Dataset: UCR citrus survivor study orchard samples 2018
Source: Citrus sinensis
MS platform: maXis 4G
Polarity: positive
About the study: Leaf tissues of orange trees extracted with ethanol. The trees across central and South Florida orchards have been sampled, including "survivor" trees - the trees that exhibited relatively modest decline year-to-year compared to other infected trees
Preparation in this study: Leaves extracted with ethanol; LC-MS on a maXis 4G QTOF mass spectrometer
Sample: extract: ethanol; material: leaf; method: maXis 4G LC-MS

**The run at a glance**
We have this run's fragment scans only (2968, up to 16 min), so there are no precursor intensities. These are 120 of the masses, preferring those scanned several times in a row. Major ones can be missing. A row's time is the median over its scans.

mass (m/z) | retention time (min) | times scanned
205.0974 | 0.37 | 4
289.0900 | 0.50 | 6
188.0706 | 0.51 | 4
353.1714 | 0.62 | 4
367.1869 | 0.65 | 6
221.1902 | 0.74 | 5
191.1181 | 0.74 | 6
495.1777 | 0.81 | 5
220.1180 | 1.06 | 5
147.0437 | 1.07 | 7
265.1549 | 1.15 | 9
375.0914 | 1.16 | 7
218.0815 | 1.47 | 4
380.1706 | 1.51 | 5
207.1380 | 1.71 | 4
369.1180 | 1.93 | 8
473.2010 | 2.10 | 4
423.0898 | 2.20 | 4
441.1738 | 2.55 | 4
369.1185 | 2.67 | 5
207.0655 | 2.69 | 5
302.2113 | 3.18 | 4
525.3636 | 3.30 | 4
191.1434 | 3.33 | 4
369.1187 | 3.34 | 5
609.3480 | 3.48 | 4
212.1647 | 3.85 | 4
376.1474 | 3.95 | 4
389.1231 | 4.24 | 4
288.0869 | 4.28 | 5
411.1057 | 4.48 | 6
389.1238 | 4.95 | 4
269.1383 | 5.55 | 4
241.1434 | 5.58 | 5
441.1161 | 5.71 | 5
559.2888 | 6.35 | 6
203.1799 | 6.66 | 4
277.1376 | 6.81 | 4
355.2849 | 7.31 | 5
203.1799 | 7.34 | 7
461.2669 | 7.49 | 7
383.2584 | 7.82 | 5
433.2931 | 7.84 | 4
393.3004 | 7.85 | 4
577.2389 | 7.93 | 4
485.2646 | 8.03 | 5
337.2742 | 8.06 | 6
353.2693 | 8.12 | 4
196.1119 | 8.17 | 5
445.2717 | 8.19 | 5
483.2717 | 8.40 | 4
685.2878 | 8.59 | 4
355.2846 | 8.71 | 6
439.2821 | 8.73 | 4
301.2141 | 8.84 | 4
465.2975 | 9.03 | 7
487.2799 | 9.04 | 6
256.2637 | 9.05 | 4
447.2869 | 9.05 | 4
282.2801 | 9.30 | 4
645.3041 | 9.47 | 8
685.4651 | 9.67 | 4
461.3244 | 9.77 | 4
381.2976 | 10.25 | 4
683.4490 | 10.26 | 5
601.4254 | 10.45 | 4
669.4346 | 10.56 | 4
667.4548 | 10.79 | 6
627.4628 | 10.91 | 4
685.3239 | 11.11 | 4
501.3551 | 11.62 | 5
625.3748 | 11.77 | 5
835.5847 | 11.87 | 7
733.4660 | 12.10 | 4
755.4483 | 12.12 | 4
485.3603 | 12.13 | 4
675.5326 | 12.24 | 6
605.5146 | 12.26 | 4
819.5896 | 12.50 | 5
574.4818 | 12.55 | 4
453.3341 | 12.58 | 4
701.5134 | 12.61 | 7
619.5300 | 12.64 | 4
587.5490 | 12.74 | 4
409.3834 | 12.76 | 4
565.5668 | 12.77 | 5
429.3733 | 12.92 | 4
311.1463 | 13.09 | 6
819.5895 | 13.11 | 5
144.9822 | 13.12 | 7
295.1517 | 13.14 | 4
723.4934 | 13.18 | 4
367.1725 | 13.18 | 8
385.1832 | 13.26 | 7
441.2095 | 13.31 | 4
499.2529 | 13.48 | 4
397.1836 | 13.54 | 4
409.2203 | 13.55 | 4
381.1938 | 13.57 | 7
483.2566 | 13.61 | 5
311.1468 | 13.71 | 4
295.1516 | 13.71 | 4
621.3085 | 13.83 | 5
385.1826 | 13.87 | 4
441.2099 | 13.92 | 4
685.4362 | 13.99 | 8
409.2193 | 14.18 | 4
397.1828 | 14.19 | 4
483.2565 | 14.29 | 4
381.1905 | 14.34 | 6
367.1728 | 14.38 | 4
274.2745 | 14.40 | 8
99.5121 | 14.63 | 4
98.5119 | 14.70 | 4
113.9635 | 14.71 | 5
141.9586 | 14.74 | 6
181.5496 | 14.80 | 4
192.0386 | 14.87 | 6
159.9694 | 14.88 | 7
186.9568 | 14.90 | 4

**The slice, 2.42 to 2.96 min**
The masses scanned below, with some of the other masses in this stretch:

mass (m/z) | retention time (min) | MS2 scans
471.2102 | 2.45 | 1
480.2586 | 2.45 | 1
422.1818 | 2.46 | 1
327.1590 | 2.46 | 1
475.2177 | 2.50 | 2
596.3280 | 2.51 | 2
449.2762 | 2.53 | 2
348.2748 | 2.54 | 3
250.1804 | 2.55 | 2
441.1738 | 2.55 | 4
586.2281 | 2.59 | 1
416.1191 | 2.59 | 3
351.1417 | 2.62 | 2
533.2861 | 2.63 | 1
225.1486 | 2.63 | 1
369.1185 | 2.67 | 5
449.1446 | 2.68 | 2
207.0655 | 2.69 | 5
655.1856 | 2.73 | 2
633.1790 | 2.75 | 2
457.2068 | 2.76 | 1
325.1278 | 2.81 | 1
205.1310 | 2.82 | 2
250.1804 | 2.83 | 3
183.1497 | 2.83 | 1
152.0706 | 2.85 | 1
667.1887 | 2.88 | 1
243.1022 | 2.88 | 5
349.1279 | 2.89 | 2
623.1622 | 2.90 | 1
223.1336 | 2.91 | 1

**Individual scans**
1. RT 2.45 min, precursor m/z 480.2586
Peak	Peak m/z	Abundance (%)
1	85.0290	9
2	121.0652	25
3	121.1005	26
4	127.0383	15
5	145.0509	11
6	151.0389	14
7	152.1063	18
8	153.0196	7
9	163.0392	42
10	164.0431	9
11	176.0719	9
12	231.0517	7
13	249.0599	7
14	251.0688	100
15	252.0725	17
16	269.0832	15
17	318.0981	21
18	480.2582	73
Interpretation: Ion formula C25H38NO8+; adduct and structure open. This scan alone may not settle the call.

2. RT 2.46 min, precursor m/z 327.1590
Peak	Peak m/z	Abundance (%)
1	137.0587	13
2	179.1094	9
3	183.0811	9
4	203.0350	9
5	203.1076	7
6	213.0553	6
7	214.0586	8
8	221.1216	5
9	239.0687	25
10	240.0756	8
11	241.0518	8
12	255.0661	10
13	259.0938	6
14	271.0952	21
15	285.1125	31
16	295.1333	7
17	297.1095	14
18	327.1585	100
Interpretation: Ion formula C20H23O4+; adduct and structure open.

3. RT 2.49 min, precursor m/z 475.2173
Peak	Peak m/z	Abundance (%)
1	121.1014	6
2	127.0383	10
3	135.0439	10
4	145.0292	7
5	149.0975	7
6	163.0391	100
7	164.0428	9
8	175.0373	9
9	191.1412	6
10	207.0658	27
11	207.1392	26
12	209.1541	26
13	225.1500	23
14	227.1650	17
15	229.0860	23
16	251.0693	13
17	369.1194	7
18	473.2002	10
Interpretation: Likely formula C22H34O11 ([M+H]+, ion C22H35O11+).
Peaks:
- m/z 121.1014 C9H13+
- m/z 127.0383 C6H7O3+
- m/z 135.0439 C8H7O2+
- m/z 145.0292 C9H5O2+
- m/z 163.0391 C9H7O3+
- m/z 207.0658 C11H11O4+
- m/z 207.1392 C13H19O2+
- m/z 209.1541 C13H21O2+
- m/z 227.1650 C13H23O3+
- m/z 229.0860 C14H13O3+
- m/z 251.0693 C16H11O3+

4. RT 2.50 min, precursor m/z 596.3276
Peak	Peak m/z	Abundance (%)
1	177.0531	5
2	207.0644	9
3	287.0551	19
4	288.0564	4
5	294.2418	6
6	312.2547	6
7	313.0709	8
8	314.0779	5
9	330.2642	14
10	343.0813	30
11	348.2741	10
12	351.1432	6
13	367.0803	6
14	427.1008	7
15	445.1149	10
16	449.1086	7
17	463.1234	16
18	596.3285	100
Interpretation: Best ion formula, uncertain: C27H50NO13+. This scan alone may not settle the call.

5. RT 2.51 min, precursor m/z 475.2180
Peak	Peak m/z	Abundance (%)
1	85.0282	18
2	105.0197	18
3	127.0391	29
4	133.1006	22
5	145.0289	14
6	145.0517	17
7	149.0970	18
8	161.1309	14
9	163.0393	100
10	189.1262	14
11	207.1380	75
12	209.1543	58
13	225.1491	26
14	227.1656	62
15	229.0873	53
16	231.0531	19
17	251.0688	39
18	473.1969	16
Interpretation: Likely formula C22H34O11 ([M+H]+, ion C22H35O11+).
Peaks:
- m/z 85.0282 C4H5O2+
- m/z 127.0391 C6H7O3+
- m/z 133.1006 C10H13+
- m/z 145.0289 C9H5O2+
- m/z 149.0970 C10H13O+
- m/z 163.0393 C9H7O3+
- m/z 207.1380 C13H19O2+
- m/z 209.1543 C13H21O2+
- m/z 225.1491 C13H21O3+
- m/z 229.0873 C14H13O3+

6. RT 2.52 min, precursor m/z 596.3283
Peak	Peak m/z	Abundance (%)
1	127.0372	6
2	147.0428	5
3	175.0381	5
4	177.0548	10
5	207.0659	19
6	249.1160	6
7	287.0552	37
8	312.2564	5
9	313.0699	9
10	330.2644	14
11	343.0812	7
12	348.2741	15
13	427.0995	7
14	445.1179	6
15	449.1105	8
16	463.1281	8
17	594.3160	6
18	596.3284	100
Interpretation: Best ion formula, uncertain: C27H50NO13+. This scan alone may not settle the call.
Peaks:
- m/z 175.0381 C10H7O3+
- m/z 177.0548 C10H9O3+
- m/z 207.0659 C11H11O4+
- m/z 249.1160 C17H15NO+•
- m/z 287.0552 C15H11O6+
- m/z 313.0699 C17H13O6+
- m/z 330.2644 C18H36NO4+
- m/z 348.2741 C18H38NO5+
- m/z 596.3284 C27H50NO13+ precursor

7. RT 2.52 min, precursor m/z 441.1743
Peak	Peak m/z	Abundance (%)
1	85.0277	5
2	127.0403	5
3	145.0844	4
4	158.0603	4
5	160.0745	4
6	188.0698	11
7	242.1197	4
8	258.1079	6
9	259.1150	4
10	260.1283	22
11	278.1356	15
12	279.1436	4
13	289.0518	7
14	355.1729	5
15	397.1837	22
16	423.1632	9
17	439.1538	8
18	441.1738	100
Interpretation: Ion formula C19H30NaO10+; adduct and structure open. This scan alone may not settle the call.

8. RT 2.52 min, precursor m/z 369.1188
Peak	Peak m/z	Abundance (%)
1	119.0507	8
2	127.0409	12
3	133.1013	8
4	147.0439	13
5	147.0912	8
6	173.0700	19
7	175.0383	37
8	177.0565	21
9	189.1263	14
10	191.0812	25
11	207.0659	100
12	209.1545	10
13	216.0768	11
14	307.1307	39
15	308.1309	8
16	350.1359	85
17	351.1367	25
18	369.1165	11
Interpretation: Likely formula C17H20O9 ([M+H]+, ion C17H21O9+). Some main peaks are unassigned, so the spectrum may be mixed.

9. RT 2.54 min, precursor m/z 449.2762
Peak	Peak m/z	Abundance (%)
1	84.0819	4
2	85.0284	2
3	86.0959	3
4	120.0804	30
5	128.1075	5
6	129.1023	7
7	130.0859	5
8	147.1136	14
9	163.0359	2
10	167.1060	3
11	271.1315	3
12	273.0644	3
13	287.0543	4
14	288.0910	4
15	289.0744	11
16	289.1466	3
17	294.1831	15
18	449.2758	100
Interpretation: Best ion formula, uncertain: C23H37N4O5+.
Candidates for C23H36N4O5 [M+H]+, with the chance of each:
- 0.08 CC(=O)NC(CC(C)C)C(=O)NC(Cc1ccccc1)C(=O)NC(CCCCN)C(=O)O (in silico)
- 0.03 CC(=O)NC(Cc1ccccc1)C(=O)NC(CC(C)C)C(=O)NC(CCCCN)C(=O)O (in silico)
- 0.89 none of these
Peaks:
- m/z 85.0284 C4H5O2+
- m/z 86.0959 C5H12N+
- m/z 120.0804 C8H10N+
- m/z 128.1075 C7H14NO+
- m/z 129.1023 C6H13N2O+
- m/z 130.0859 C6H12NO2+
- m/z 147.1136 C6H15N2O2+
- m/z 163.0359 C4H7N2O5+
- m/z 167.1060 C10H15O2+
- m/z 294.1831 C17H26O4+•
- m/z 449.2758 C23H37N4O5+ precursor

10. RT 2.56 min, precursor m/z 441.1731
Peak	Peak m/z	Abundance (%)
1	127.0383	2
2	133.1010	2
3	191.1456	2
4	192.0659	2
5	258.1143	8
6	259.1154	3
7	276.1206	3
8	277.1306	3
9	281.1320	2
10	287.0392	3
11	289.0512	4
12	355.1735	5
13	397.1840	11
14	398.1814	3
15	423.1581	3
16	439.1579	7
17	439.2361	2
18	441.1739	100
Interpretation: Best ion formula, uncertain: C19H30NaO10+.

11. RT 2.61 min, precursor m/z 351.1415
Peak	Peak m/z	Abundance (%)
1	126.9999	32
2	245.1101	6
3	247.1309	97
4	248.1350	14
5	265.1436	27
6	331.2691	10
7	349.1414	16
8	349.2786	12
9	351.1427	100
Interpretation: Best ion formula, uncertain: C16H24NaO7+. This scan alone may not settle the call.
Peaks:
- m/z 126.9999 C3H4NaO4+
- m/z 247.1309 C13H20NaO3+ (C3H4O4 lost)
- m/z 265.1436 C15H21O4+ (CH3NaO3 lost)
- m/z 351.1427 C16H24NaO7+ precursor

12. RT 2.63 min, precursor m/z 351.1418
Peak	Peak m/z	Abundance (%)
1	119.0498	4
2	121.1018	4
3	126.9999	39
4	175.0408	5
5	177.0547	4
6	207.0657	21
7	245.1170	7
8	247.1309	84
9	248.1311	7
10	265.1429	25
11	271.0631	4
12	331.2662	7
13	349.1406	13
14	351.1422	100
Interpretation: Likely formula C16H24O7 ([M+Na]+, ion C16H24NaO7+).
Peaks:
- m/z 119.0498 C8H7O+
- m/z 121.1018 C9H13+
- m/z 126.9999 C3H4NaO4+
- m/z 177.0547 C10H9O3+
- m/z 207.0657 C11H11O4+
- m/z 245.1170 C15H17O3+
- m/z 247.1309 C13H20NaO3+ (C3H4O4 lost)
- m/z 265.1429 C15H21O4+ (CH3NaO3 lost)
- m/z 351.1422 C16H24NaO7+ precursor

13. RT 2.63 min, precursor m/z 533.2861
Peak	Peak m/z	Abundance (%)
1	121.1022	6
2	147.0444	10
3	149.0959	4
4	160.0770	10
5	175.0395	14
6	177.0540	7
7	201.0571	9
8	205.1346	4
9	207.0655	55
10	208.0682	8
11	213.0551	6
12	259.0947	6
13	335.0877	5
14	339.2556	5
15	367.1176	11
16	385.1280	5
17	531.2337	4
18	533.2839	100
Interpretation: Formula: undetermined. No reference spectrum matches.

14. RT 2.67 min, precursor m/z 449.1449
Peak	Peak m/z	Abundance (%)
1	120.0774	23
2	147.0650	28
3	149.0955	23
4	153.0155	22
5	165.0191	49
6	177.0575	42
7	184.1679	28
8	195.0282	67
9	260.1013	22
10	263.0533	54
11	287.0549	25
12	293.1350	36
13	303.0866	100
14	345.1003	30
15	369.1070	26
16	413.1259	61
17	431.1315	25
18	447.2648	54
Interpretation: Best ion formula, uncertain: C22H25O10+.

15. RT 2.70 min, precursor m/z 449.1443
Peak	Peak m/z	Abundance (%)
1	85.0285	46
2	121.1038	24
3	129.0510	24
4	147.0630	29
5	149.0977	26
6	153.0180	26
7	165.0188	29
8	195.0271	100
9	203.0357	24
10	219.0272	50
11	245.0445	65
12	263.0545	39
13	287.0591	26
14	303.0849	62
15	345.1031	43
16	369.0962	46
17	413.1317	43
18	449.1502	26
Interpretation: Ion formula C22H25O10+; adduct and structure open. This scan alone may not settle the call.

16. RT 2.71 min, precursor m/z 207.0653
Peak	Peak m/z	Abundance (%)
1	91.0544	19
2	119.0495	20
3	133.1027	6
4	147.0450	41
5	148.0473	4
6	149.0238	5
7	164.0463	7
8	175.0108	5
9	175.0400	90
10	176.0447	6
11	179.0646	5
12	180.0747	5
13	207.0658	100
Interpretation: [M+H-H2O]+ of C11H12O5: Sinapic acid, COc1cc(C=CC(=O)O)cc(OC)c1O, or an isomer much like it. Class: Cinnamic acids and derivatives.
Candidates for C11H12O5 [M+H-H2O]+, with the chance of each:
- 0.40 Sinapic acid, COc1cc(C=CC(=O)O)cc(OC)c1O
- 0.60 none of these
Peaks:
- m/z 91.0544 C7H7+ (C4H4O4 lost)
- m/z 119.0495 C8H7O+ (C3H4O3 lost)
- m/z 147.0450 C9H7O2+ (C2H4O2 lost)
- m/z 149.0238 C8H5O3+ (C3H6O lost)
- m/z 175.0400 C10H7O3+ (CH4O lost)
- m/z 207.0658 C11H11O4+ precursor

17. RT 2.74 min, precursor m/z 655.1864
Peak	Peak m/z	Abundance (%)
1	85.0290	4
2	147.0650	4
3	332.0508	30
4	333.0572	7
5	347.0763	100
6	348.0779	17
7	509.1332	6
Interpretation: Ion formula C29H35O17+; adduct and structure open. Class: Flavonoids.
Peaks:
- m/z 85.0290 C4H5O2+
- m/z 147.0650 C6H11O4+
- m/z 347.0763 C17H15O8+

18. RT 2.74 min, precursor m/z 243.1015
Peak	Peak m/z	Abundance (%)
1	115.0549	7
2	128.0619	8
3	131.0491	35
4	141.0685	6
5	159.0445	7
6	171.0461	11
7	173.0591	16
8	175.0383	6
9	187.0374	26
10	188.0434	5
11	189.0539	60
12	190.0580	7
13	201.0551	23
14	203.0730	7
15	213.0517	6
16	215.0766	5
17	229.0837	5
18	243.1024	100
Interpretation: Ion formula C15H15O3+; adduct and structure open. Class: Coumarins and derivatives.
Peaks:
- m/z 115.0549 C9H7+ (C6H8O3 lost)
- m/z 128.0619 C10H8+•
- m/z 131.0491 C9H7O+ (C6H8O2 lost)
- m/z 159.0445 C10H7O2+ (C5H8O lost)
- m/z 173.0591 C11H9O2+ (C4H6O lost)
- m/z 175.0383 C10H7O3+ (C5H8 lost)
- m/z 189.0539 C11H9O3+ (C4H6 lost)
- m/z 201.0551 C12H9O3+ (C3H6 lost)
- m/z 243.1024 C15H15O3+ precursor

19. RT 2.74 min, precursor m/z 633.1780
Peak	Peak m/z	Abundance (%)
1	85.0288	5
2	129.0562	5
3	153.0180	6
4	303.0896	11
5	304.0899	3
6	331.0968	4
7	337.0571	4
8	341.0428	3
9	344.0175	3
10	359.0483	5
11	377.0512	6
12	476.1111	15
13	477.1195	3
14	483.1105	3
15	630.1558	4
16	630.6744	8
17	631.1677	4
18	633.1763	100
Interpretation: Best ion formula, uncertain: C28H34NaO15+.
Candidates for C28H34O15 [M+Na]+, with the chance of each:
- 0.10 Hesperidin, COc1ccc(C2CC(=O)c3c(O)cc(OC4OC(COC5OC(C)C(O)C(O)C5O)C(O)C(O)C4O)cc3O2)cc1O
- 0.07 Clematin, COc1cc(C2CC(=O)c3c(O)cc(OC4OC(COC5OC(C)C(O)C(O)C5O)C(O)C(O)C4O)cc3O2)ccc1O
- 0.05 Neohesperidin, COc1ccc(C2CC(=O)c3c(O)cc(OC4OC(CO)C(O)C(O)C4OC4OC(C)C(O)C(O)C4O)cc3O2)cc1O
- 0.04 COc1ccc(C2CC(=O)c3c(O)cc(OC4OC(CO)C(OC5OC(C)C(O)C(O)C5O)C(O)C4O)cc3O2)cc1O
- 0.04 COc1ccc(C2CC(=O)c3c(O)cc(OC4OCC(O)(COC5OC(C)C(O)C(O)C5O)C(O)C4O)cc3O2)cc1O
- 0.70 none of these
Peaks:
- m/z 85.0288 C4H5O2+
- m/z 153.0180 C7H5O4+
- m/z 304.0899 C23H12O+•
- m/z 331.0968 C21H15O4+
- m/z 337.0571 C15H13O9+
- m/z 377.0512 C17H13O10+
- m/z 483.1105 C19H24NaO13+ (C9H10O2 lost)
- m/z 633.1763 C28H34NaO15+ precursor

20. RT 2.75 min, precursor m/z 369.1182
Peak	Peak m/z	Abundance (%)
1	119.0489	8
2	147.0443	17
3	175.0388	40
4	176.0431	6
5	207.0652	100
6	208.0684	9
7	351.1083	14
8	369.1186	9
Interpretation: Ion formula C17H21O9+; adduct and structure open. Class: Cinnamic acids and derivatives.
Peaks:
- m/z 119.0489 C8H7O+
- m/z 147.0443 C9H7O2+
- m/z 175.0388 C10H7O3+ (C7H14O6 lost)
- m/z 207.0652 C11H11O4+ (C6H10O5 lost)
- m/z 351.1083 C17H19O8+ (H2O lost)
- m/z 369.1186 C17H21O9+ precursor

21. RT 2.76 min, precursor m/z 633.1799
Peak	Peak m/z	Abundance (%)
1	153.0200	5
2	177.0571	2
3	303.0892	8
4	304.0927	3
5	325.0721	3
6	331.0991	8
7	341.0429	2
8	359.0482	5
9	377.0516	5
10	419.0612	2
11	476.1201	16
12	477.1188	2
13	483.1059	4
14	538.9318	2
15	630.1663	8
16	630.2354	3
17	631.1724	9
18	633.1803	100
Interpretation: Ion formula C28H34NaO15+; adduct and structure open. This scan alone may not settle the call.

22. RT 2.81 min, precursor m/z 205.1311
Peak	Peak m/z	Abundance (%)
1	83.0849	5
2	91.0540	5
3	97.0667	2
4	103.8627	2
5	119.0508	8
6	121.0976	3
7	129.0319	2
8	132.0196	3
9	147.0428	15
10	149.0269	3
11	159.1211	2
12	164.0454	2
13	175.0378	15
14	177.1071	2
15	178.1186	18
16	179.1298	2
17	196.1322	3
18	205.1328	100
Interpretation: By mass alone: 83.0849 C6H11+. Formula: undetermined. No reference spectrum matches.

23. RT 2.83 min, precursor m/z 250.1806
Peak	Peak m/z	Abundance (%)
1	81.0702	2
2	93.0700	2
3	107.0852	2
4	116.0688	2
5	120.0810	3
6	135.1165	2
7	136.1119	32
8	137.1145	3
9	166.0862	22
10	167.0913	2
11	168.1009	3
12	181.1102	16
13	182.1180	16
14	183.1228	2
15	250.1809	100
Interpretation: Likely formula C15H23NO2 ([M+H]+, ion C15H24NO2+). Class: Carboxylic acids and derivatives.
Peaks:
- m/z 81.0702 C6H9+ (C9H15NO2 lost)
- m/z 93.0700 C7H9+ (C8H15NO2 lost)
- m/z 107.0852 C8H11+ (C7H13NO2 lost)
- m/z 120.0810 C8H10N+ (C7H14O2 lost)
- m/z 135.1165 C10H15+ (C5H9NO2 lost)
- m/z 136.1119 C9H14N+ (C6H10O2 lost)
- m/z 166.0862 C9H12NO2+ (C6H12 lost)
- m/z 181.1102 C10H15NO2+•
- m/z 182.1180 C10H16NO2+ (C5H8 lost)
- m/z 250.1809 C15H24NO2+ precursor

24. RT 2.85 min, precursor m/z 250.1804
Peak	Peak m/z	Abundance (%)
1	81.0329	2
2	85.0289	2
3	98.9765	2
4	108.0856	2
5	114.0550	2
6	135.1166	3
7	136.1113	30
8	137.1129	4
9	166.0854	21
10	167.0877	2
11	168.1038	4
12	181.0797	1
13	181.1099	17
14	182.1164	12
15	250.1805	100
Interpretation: Likely formula C15H23NO2 ([M+H]+, ion C15H24NO2+). Class: Carboxylic acids and derivatives.
Peaks:
- m/z 81.0329 C5H5O+ (C10H19NO lost)
- m/z 85.0289 C4H5O2+ (C11H19N lost)
- m/z 114.0550 C5H8NO2+ (C10H16 lost)
- m/z 135.1166 C10H15+ (C5H9NO2 lost)
- m/z 136.1113 C9H14N+ (C6H10O2 lost)
- m/z 166.0854 C9H12NO2+ (C6H12 lost)
- m/z 181.1099 C10H15NO2+•
- m/z 250.1805 C15H24NO2+ precursor

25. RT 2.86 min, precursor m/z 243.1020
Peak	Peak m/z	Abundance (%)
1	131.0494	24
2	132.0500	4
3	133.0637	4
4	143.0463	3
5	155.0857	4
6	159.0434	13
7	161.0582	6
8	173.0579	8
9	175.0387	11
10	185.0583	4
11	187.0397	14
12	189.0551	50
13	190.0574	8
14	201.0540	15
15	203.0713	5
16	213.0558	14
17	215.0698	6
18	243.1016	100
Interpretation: Ion formula C15H15O3+; adduct and structure open. Class: Coumarins and derivatives.
Peaks:
- m/z 131.0494 C9H7O+ (C6H8O2 lost)
- m/z 155.0857 C12H11+ (C3H4O3 lost)
- m/z 159.0434 C10H7O2+ (C5H8O lost)
- m/z 175.0387 C10H7O3+ (C5H8 lost)
- m/z 187.0397 C11H7O3+ (C4H8 lost)
- m/z 189.0551 C11H9O3+ (C4H6 lost)
- m/z 201.0540 C12H9O3+ (C3H6 lost)
- m/z 203.0713 C12H11O3+ (C3H4 lost)
- m/z 213.0558 C13H9O3+ (C2H6 lost)
- m/z 215.0698 C13H11O3+ (C2H4 lost)
- m/z 243.1016 C15H15O3+ precursor

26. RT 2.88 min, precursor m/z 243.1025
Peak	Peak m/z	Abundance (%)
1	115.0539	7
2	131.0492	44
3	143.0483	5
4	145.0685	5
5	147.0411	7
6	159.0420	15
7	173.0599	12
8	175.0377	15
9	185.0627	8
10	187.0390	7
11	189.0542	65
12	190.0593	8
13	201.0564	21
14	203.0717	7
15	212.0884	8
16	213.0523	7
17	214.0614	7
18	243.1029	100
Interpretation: Best ion formula, uncertain: C15H15O3+. This scan alone may not settle the call.
Peaks:
- m/z 115.0539 C9H7+ (C6H8O3 lost)
- m/z 131.0492 C9H7O+ (C6H8O2 lost)
- m/z 143.0483 C10H7O+ (C5H8O2 lost)
- m/z 173.0599 C11H9O2+ (C4H6O lost)
- m/z 187.0390 C11H7O3+ (C4H8 lost)
- m/z 189.0542 C11H9O3+ (C4H6 lost)
- m/z 214.0614 C13H10O3+•
- m/z 243.1029 C15H15O3+ precursor

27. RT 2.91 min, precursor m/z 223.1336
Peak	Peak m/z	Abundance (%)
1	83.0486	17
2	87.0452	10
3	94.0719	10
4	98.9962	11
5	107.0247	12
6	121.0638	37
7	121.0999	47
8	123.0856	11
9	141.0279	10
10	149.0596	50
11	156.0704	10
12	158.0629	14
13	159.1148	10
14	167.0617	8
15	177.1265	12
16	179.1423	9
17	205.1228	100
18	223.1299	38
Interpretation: Ion formula C13H19O3+; adduct and structure open.
Peaks:
- m/z 83.0486 C5H7O+ (C8H12O2 lost)
- m/z 149.0596 C9H9O2+ (C4H10O lost)
- m/z 177.1265 C12H17O+ (CH2O2 lost)
- m/z 179.1423 C12H19O+ (CO2 lost)
- m/z 205.1228 C13H17O2+ (H2O lost)

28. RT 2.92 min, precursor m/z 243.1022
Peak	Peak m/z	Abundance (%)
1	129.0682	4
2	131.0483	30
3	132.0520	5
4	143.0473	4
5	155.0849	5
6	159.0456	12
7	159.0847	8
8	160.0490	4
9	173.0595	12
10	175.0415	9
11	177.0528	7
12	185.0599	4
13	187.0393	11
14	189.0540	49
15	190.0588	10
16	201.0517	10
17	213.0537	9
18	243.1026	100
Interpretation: Likely formula C15H14O3 ([M+H]+, ion C15H15O3+). This scan alone may not settle the call.
Peaks:
- m/z 131.0483 C9H7O+ (C6H8O2 lost)
- m/z 155.0849 C12H11+ (C3H4O3 lost)
- m/z 173.0595 C11H9O2+ (C4H6O lost)
- m/z 185.0599 C12H9O2+ (C3H6O lost)
- m/z 187.0393 C11H7O3+ (C4H8 lost)
- m/z 189.0540 C11H9O3+ (C4H6 lost)
- m/z 213.0537 C13H9O3+ (C2H6 lost)
- m/z 243.1026 C15H15O3+ precursor

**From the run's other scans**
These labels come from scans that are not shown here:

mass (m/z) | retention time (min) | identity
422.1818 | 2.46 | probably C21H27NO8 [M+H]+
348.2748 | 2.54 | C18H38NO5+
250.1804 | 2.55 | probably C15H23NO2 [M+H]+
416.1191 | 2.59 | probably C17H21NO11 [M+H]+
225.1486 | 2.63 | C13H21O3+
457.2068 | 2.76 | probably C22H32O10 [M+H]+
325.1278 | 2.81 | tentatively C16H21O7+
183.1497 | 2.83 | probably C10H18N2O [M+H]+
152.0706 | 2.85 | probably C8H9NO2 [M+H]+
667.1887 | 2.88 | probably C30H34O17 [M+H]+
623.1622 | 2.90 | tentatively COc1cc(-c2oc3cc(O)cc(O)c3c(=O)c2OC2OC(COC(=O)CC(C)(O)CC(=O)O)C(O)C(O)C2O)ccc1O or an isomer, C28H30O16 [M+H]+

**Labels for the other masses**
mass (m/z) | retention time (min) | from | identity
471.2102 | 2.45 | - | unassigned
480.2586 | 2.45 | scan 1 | probably C25H38NO8+
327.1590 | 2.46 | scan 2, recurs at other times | probably C20H23O4+ (perhaps background, or a peak's tail)
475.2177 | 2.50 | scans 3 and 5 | probably C22H34O11 [M+H]+
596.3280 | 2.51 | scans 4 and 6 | tentatively C27H50NO13+
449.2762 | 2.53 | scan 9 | tentatively C23H37N4O5+
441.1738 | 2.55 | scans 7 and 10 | probably C19H30NaO10+
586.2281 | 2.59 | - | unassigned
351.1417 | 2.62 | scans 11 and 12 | probably C16H24O7 [M+Na]+
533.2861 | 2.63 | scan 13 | unassigned
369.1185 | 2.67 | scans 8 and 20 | probably C17H20O9 [M+H]+ (the spectrum may be mixed)
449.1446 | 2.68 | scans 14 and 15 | tentatively C22H25O10+
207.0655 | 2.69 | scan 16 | Sinapic acid or an isomer, C11H12O5 [M+H-H2O]+
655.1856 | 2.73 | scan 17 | C29H35O17+
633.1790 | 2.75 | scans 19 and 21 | tentatively C28H34NaO15+
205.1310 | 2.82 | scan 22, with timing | probably [M+Na]+ of the molecule that gives 183.1497 (C10H18N2O)
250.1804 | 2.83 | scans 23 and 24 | probably C15H23NO2 [M+H]+
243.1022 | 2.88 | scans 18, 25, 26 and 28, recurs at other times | probably C15H14O3 [M+H]+ (perhaps background, or a peak's tail)
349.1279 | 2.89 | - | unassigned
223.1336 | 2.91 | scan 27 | C13H19O3+

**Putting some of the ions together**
- At 2.83 min, 2 masses probably come from one molecule, C10H18N2O: 183.1497 [M+H]+ and 205.1310 [M+Na]+.